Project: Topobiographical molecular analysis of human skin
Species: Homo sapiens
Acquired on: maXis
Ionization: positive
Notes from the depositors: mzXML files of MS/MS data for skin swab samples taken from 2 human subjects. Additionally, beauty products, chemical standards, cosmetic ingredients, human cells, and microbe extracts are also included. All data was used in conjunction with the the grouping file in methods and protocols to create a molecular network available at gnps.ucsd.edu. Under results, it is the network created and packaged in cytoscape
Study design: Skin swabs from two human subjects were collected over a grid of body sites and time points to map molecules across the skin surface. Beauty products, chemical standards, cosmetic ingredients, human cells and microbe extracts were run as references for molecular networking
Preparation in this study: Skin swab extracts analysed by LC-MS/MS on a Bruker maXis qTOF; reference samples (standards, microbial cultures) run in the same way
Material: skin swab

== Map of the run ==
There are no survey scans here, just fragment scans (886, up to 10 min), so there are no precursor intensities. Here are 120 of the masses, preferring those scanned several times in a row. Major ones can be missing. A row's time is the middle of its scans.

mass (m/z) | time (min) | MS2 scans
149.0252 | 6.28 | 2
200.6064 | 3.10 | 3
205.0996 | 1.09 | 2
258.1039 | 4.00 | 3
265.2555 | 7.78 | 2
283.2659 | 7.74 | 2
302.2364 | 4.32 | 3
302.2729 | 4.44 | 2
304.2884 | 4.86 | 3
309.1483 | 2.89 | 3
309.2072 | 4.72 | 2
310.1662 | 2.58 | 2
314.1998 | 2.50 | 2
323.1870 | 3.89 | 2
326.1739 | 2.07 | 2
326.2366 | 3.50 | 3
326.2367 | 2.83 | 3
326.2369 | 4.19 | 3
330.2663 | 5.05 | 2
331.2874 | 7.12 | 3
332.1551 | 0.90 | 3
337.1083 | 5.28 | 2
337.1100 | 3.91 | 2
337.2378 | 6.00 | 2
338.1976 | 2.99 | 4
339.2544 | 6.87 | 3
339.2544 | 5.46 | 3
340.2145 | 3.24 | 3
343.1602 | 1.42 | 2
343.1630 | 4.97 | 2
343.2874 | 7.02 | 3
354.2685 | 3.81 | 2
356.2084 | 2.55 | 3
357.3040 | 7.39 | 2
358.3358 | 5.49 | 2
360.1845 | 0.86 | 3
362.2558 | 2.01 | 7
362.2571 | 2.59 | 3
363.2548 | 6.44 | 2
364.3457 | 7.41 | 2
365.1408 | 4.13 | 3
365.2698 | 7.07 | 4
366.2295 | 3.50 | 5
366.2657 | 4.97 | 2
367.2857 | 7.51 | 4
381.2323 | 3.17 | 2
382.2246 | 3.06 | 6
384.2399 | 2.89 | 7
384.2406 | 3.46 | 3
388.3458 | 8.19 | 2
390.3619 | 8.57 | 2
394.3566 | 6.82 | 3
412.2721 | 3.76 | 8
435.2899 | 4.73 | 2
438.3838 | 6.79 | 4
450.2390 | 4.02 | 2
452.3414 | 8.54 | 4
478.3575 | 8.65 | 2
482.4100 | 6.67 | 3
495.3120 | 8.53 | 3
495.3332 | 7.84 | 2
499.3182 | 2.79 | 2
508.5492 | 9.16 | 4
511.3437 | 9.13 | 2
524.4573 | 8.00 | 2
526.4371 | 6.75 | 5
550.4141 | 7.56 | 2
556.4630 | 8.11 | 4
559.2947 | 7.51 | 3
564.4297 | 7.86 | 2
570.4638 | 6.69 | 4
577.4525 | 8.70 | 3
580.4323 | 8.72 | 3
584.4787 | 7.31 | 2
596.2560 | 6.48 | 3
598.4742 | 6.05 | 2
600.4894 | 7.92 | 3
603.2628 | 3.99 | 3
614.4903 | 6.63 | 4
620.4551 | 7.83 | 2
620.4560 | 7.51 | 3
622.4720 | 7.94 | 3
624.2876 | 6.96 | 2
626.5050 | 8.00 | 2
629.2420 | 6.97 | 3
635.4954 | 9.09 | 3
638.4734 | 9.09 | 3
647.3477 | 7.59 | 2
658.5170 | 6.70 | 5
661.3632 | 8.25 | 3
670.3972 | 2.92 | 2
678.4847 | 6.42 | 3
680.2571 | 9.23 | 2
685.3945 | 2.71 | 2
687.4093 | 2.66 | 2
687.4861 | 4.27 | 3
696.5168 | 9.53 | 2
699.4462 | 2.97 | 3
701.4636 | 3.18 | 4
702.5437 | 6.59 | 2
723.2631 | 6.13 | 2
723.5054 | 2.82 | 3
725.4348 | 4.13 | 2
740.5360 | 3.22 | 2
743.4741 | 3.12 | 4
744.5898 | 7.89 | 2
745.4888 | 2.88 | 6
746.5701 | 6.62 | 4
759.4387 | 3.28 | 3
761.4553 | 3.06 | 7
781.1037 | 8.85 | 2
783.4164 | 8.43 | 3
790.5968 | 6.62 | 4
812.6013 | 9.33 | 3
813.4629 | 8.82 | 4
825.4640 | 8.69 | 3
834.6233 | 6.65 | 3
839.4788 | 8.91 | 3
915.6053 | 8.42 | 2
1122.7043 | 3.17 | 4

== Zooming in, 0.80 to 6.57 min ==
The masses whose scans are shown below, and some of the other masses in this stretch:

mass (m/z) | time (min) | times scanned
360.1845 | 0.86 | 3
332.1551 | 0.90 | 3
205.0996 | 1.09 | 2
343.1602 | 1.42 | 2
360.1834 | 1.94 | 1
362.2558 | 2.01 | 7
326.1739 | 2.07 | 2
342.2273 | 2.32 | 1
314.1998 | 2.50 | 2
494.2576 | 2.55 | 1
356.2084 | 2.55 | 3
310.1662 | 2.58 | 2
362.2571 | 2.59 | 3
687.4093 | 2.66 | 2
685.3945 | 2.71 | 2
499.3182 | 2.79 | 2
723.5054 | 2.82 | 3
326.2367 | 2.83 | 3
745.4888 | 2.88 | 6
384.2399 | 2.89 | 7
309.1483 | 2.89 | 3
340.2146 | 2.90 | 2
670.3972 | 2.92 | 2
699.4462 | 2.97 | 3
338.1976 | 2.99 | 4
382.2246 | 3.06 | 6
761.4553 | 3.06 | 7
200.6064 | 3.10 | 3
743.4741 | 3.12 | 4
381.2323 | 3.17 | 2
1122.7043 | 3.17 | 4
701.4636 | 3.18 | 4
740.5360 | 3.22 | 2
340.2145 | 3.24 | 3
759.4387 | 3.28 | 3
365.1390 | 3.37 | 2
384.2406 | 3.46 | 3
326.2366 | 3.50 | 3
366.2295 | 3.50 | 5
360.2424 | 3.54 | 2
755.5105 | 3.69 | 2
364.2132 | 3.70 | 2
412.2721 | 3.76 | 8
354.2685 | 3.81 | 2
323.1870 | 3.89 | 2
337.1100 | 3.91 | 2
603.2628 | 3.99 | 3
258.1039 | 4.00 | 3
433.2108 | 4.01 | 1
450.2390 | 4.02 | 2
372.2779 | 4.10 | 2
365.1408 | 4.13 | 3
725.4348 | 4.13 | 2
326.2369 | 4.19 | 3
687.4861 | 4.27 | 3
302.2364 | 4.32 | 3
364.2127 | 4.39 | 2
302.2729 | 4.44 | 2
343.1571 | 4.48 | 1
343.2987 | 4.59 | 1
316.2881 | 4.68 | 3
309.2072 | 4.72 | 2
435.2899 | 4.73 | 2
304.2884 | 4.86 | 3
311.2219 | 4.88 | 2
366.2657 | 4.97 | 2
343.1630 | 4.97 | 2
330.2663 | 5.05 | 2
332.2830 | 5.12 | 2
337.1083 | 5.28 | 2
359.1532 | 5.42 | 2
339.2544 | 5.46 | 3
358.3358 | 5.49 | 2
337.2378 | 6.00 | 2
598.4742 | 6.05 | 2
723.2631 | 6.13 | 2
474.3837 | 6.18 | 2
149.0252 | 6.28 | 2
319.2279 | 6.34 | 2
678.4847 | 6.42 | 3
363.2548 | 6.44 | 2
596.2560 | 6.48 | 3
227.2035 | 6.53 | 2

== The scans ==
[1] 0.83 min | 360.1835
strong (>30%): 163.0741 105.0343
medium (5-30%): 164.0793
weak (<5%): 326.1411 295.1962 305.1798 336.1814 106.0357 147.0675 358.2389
Assigned product ions: 163.0741 C10H11O2+, 105.0343 C7H5O+. [M+NH4]+ of C20H22O5; probably Di(propylene glycol) dibenzoate, CC(COCC(C)OC(=O)c1ccccc1)OC(=O)c1ccccc1 or a near isomer. (p = 0.81). Class: Benzene and substituted derivatives.
Ranked candidates for C20H22O5 [M+NH4]+:
  Di(propylene glycol) dibenzoate, CC(COCC(C)OC(=O)c1ccccc1)OC(=O)c1ccccc1: 0.31
  2-(2-benzoyloxypropoxy)propyl benzoate, CC(COC(=O)c1ccccc1)OCC(C)OC(=O)c1ccccc1: 0.14
  2-(1-benzoyloxypropan-2-yloxy)propyl benzoate, CC(COC(=O)c1ccccc1)OC(C)COC(=O)c1ccccc1: 0.06
  3-(3-benzoyloxypropoxy)propyl benzoate, O=C(OCCCOCCCOC(=O)c1ccccc1)c1ccccc1: 0.04
  not listed: 0.45

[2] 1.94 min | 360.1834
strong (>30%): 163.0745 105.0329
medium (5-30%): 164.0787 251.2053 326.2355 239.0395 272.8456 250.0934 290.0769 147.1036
Tentative composition C20H26NO5+. A better scan would help confirm this. (p = 0.63)

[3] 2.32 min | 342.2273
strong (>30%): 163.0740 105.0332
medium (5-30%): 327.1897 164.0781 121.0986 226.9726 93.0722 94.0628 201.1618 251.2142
Fragments: 201.1618 C15H21+, 163.0740 C10H11O2+, 121.0986 C9H13+, 105.0332 C7H5O+, 94.0628 C6H8N+. Tentative composition C18H32NO5+. (p = 0.58)

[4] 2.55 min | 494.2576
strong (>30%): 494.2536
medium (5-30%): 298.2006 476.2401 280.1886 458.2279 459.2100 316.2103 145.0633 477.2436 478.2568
Tentative composition C20H41NNaO11+. Another ion of the same compound would help confirm this. (p = 0.78)

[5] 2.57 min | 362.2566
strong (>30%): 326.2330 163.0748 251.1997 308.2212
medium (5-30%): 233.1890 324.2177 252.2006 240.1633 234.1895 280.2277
Tentative composition C18H36NO6+. (p = 0.51)

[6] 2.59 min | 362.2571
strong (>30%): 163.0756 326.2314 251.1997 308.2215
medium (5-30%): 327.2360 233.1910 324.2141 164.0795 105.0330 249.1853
Likely formula C18H35NO6 ([M+H]+, ion C18H36NO6+). (p = 0.78)

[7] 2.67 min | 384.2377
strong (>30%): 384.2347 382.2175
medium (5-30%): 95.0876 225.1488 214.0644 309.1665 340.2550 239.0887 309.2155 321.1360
Tentative composition C18H35NNaO6+. Another ion of the same compound would help confirm this.

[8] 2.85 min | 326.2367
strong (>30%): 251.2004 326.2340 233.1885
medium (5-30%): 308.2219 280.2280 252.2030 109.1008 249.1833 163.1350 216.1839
Assigned ions: 308.2219 C18H30NO3+, 280.2280 C17H30NO2+, 251.2004 C16H27O2+, 233.1885 C16H25O+. Tentative composition C18H32NO4+. (p = 0.80)

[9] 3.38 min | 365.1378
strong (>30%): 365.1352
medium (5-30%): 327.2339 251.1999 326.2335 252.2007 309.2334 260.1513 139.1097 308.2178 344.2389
Tentative composition C20H22NaO5+. Another ion of the same compound would help confirm this.

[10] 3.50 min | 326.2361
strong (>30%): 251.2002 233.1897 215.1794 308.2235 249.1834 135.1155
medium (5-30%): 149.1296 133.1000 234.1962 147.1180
Tentative composition C18H32NO4+. (p = 0.80)

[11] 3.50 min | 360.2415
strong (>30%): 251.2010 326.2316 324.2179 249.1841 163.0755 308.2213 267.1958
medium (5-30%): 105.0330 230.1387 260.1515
Tentative composition C18H34NO6+. (p = 0.70)

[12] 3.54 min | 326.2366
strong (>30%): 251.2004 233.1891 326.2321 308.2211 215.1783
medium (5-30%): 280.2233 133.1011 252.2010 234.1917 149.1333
Fragment formulas: 308.2211 C18H30NO3+, 280.2233 C17H30NO2+, 251.2004 C16H27O2+, 233.1891 C16H25O+, 215.1783 C16H23+, 133.1011 C10H13+. Tentative composition C18H32NO4+. (p = 0.80)

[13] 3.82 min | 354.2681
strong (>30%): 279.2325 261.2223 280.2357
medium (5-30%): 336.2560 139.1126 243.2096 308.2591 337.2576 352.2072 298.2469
Tentative composition C20H36NO4+. (p = 0.63)

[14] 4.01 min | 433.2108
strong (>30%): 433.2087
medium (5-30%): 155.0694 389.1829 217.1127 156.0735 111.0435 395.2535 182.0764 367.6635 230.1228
Tentative composition C20H33O10+. A better scan would help confirm this.

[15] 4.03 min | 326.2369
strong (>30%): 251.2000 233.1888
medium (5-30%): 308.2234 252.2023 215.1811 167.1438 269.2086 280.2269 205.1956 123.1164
Assigned product ions: 308.2234 C18H30NO3+, 280.2269 C17H30NO2+, 269.2086 C16H29O3+, 251.2000 C16H27O2+, 233.1888 C16H25O+, 167.1438 C11H19O+. Tentative composition C18H32NO4+. (p = 0.80)

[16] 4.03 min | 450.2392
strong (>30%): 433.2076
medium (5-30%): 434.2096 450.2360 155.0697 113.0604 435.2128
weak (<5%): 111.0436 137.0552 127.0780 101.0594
Fragments: 433.2076 C20H33O10+, 155.0697 C8H11O3+, 113.0604 C6H9O2+. Tentatively 1,4,7,14,17,20-hexaoxacyclohexacosane-8,13,21,26-tetrone, O=C1CCCCC(=O)OCCOCCOC(=O)CCCCC(=O)OCCOCCO1 (C20H32O10, [M+NH4]+). (p = 0.69).
Ranked candidates for C20H32O10 [M+NH4]+:
  1,4,7,14,17,20-hexaoxacyclohexacosane-8,13,21,26-tetrone, O=C1CCCCC(=O)OCCOCCOC(=O)CCCCC(=O)OCCOCCO1: 0.69
  not listed: 0.31

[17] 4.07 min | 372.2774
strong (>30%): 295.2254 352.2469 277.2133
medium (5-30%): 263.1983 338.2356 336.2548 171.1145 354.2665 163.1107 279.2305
Assigned ions: 336.2548 C20H34NO3+, 295.2254 C18H31O3+, 277.2133 C18H29O2+, 263.1983 C17H27O2+. Tentative composition C20H38NO5+. (p = 0.59)

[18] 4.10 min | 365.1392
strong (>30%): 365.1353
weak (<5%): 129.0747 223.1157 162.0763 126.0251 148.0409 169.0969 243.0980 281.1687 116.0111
Tentative composition C20H22NaO5+. Another ion of the same compound would help confirm this.

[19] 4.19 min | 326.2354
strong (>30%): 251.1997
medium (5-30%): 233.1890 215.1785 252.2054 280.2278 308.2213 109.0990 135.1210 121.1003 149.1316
Tentative composition C18H32NO4+. (p = 0.80)

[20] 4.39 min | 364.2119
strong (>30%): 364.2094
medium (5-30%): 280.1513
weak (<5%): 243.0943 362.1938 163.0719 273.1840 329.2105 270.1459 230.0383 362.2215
Tentative composition C18H31NNaO5+. Another ion of the same compound would help confirm this. (p = 0.79)

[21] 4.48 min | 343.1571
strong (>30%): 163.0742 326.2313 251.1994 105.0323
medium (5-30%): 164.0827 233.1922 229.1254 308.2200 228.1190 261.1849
Ion formula C20H23O5+; adduct and structure open. A better scan would help confirm this. Some main peaks are unassigned, so the spectrum may be mixed.

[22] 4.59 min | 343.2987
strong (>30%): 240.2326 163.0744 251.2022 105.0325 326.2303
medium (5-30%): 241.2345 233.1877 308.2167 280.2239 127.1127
Tentative composition C19H39N2O3+. A better scan would help confirm this. (p = 0.83)

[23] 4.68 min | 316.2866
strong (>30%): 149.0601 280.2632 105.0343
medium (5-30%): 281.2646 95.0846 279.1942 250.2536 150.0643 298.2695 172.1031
Tentative composition C18H38NO3+. A better scan would help confirm this.

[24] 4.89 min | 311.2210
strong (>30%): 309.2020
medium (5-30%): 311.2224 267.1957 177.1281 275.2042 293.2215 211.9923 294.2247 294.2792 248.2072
Tentative composition C18H31O4+. A better scan would help confirm this. Some main peaks are unassigned, so the spectrum may be mixed.

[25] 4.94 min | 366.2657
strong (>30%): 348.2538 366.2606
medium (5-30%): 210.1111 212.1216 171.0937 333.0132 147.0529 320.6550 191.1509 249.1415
Tentative composition C21H36NO4+. A better scan would help confirm this.

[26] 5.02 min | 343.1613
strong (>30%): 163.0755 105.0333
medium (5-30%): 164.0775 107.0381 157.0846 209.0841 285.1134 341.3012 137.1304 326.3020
Tentative composition C19H23N2O4+. A better scan would help confirm this. (p = 0.69)

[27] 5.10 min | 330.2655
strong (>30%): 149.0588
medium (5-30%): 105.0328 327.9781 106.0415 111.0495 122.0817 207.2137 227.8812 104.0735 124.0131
Likely formula C18H32O4 ([M+NH4]+, ion C18H36NO4+). A better scan would help confirm this. (p = 0.81)

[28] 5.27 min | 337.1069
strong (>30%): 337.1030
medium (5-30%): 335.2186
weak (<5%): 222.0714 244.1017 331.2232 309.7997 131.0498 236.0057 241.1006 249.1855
Tentative composition C18H18NaO5+. Another ion of the same compound would help confirm this.

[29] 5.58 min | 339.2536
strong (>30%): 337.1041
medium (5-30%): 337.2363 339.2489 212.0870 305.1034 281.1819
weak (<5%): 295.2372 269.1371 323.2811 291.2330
Tentative composition C18H36NaO4+. A better scan would help confirm this. Some main peaks are unassigned, so the spectrum may be mixed.

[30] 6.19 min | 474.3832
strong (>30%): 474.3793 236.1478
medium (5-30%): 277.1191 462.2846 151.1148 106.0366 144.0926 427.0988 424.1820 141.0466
Tentative composition C26H52NO6+. A better scan would help confirm this.

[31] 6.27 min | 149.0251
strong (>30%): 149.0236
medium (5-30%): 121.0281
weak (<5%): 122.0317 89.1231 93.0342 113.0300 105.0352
Tentative composition C8H5O3+. (p = 0.89)

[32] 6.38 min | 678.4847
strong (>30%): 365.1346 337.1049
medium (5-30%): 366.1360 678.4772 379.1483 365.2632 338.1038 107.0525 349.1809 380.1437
Tentative composition C35H68NO11+. A better scan would help confirm this.

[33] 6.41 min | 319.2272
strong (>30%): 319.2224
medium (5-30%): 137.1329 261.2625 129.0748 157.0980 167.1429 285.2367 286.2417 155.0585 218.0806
Tentative composition C18H32NaO3+. Another ion of the same compound would help confirm this.

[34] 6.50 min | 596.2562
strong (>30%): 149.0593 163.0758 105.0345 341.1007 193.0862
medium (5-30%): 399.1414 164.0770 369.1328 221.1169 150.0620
Fragment formulas: 341.1007 C19H17O6+, 163.0758 C10H11O2+, 149.0593 C9H9O2+, 105.0345 C7H5O+. Likely formula C32H34O10 ([M+NH4]+, ion C32H38NO10+). (p = 0.84)

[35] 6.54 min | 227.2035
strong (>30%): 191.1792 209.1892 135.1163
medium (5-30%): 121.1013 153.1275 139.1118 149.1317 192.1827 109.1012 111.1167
Tentatively delta-Tetradecalactone, CCCCCCCCCC1CCCC(=O)O1 or a related isomer (C14H26O2, [M+H]+). (p = 0.51).
Ranked candidates for C14H26O2 [M+H]+:
  delta-Tetradecalactone, CCCCCCCCCC1CCCC(=O)O1: 0.36
  gamma-Tetradecalactone, CCCCCCCCCCC1CCC(=O)O1: 0.07
  8-heptyloxocan-2-one, CCCCCCCC1CCCCCC(=O)O1: 0.04
  not listed: 0.53

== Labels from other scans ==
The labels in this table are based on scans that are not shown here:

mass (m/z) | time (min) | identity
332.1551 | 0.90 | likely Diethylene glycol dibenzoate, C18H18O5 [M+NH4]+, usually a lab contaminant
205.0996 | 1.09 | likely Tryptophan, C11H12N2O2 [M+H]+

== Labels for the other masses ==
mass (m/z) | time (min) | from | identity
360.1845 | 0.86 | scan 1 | likely Di(propylene glycol) dibenzoate or an isomer, C20H22O5 [M+NH4]+, usually a lab contaminant
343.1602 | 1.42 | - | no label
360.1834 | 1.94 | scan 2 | tentatively C20H26NO5+
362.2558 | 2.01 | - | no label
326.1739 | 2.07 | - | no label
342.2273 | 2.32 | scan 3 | tentatively C18H32NO5+
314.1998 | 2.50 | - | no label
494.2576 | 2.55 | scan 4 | tentatively C20H41NNaO11+
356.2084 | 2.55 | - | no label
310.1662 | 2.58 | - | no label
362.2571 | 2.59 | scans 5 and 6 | probably C18H35NO6 [M+H]+
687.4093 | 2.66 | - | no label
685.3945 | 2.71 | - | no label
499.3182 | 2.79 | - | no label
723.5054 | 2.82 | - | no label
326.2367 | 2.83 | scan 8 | tentatively C18H32NO4+
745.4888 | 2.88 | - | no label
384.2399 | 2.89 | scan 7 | tentatively C18H35NNaO6+
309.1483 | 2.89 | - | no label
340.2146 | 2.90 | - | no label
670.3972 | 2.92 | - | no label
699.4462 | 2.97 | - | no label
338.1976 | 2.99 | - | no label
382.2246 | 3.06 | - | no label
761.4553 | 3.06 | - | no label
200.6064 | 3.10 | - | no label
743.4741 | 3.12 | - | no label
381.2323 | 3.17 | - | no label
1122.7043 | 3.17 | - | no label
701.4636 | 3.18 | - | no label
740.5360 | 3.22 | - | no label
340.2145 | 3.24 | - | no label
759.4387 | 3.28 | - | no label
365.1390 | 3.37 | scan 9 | tentatively C20H22NaO5+
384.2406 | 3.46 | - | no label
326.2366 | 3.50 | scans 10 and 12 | tentatively C18H32NO4+
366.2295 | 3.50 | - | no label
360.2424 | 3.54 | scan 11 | tentatively C18H34NO6+
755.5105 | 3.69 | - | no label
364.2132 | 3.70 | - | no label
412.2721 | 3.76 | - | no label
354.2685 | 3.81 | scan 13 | tentatively C20H36NO4+
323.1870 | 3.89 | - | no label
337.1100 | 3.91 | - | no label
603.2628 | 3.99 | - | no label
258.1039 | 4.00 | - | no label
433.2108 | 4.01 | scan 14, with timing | probably [M+H]+ of the molecule that gives 450.2390 (C20H32O10), usually a lab contaminant
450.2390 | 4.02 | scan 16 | tentatively 1,4,7,14,17,20-hexaoxacyclohexacosane-8,13,21,26-tetrone, C20H32O10 [M+NH4]+, usually a lab contaminant
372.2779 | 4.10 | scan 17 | tentatively C20H38NO5+
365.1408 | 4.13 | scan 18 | tentatively C20H22NaO5+
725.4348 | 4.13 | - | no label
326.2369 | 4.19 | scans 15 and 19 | tentatively C18H32NO4+
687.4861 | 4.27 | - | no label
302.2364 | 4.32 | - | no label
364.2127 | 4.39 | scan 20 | tentatively C18H31NNaO5+
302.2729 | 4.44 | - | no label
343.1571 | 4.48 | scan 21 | probably C20H23O5+ (the spectrum may be mixed)
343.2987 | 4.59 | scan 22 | tentatively C19H39N2O3+
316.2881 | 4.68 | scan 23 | tentatively C18H38NO3+
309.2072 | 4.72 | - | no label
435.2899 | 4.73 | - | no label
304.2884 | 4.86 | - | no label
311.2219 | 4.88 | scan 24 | tentatively C18H31O4+ (the spectrum may be mixed)
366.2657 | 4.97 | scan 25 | tentatively C21H36NO4+
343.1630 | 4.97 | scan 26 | tentatively C19H23N2O4+
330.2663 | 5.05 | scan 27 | probably C18H32O4 [M+NH4]+
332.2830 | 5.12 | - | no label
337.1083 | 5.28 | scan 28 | tentatively C18H18NaO5+
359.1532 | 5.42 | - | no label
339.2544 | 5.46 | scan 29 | tentatively C18H36NaO4+ (the spectrum may be mixed)
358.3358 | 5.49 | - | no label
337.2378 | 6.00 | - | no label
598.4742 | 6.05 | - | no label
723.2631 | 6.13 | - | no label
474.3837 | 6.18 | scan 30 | tentatively C26H52NO6+
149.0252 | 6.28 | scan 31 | tentatively C8H5O3+
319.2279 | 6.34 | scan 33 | tentatively C18H32NaO3+
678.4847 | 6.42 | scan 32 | tentatively C35H68NO11+
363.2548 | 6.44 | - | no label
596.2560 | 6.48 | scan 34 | probably C32H34O10 [M+NH4]+
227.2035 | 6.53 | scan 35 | tentatively delta-Tetradecalactone or an isomer, C14H26O2 [M+H]+

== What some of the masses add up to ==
- At 4.02 min, 2 masses probably come from one molecule, tentatively 1,4,7,14,17,20-hexaoxacyclohexacosane-8,13,21,26-tetrone (C20H32O10), usually a lab contaminant: 450.2390 [M+NH4]+ and 433.2108 [M+H]+.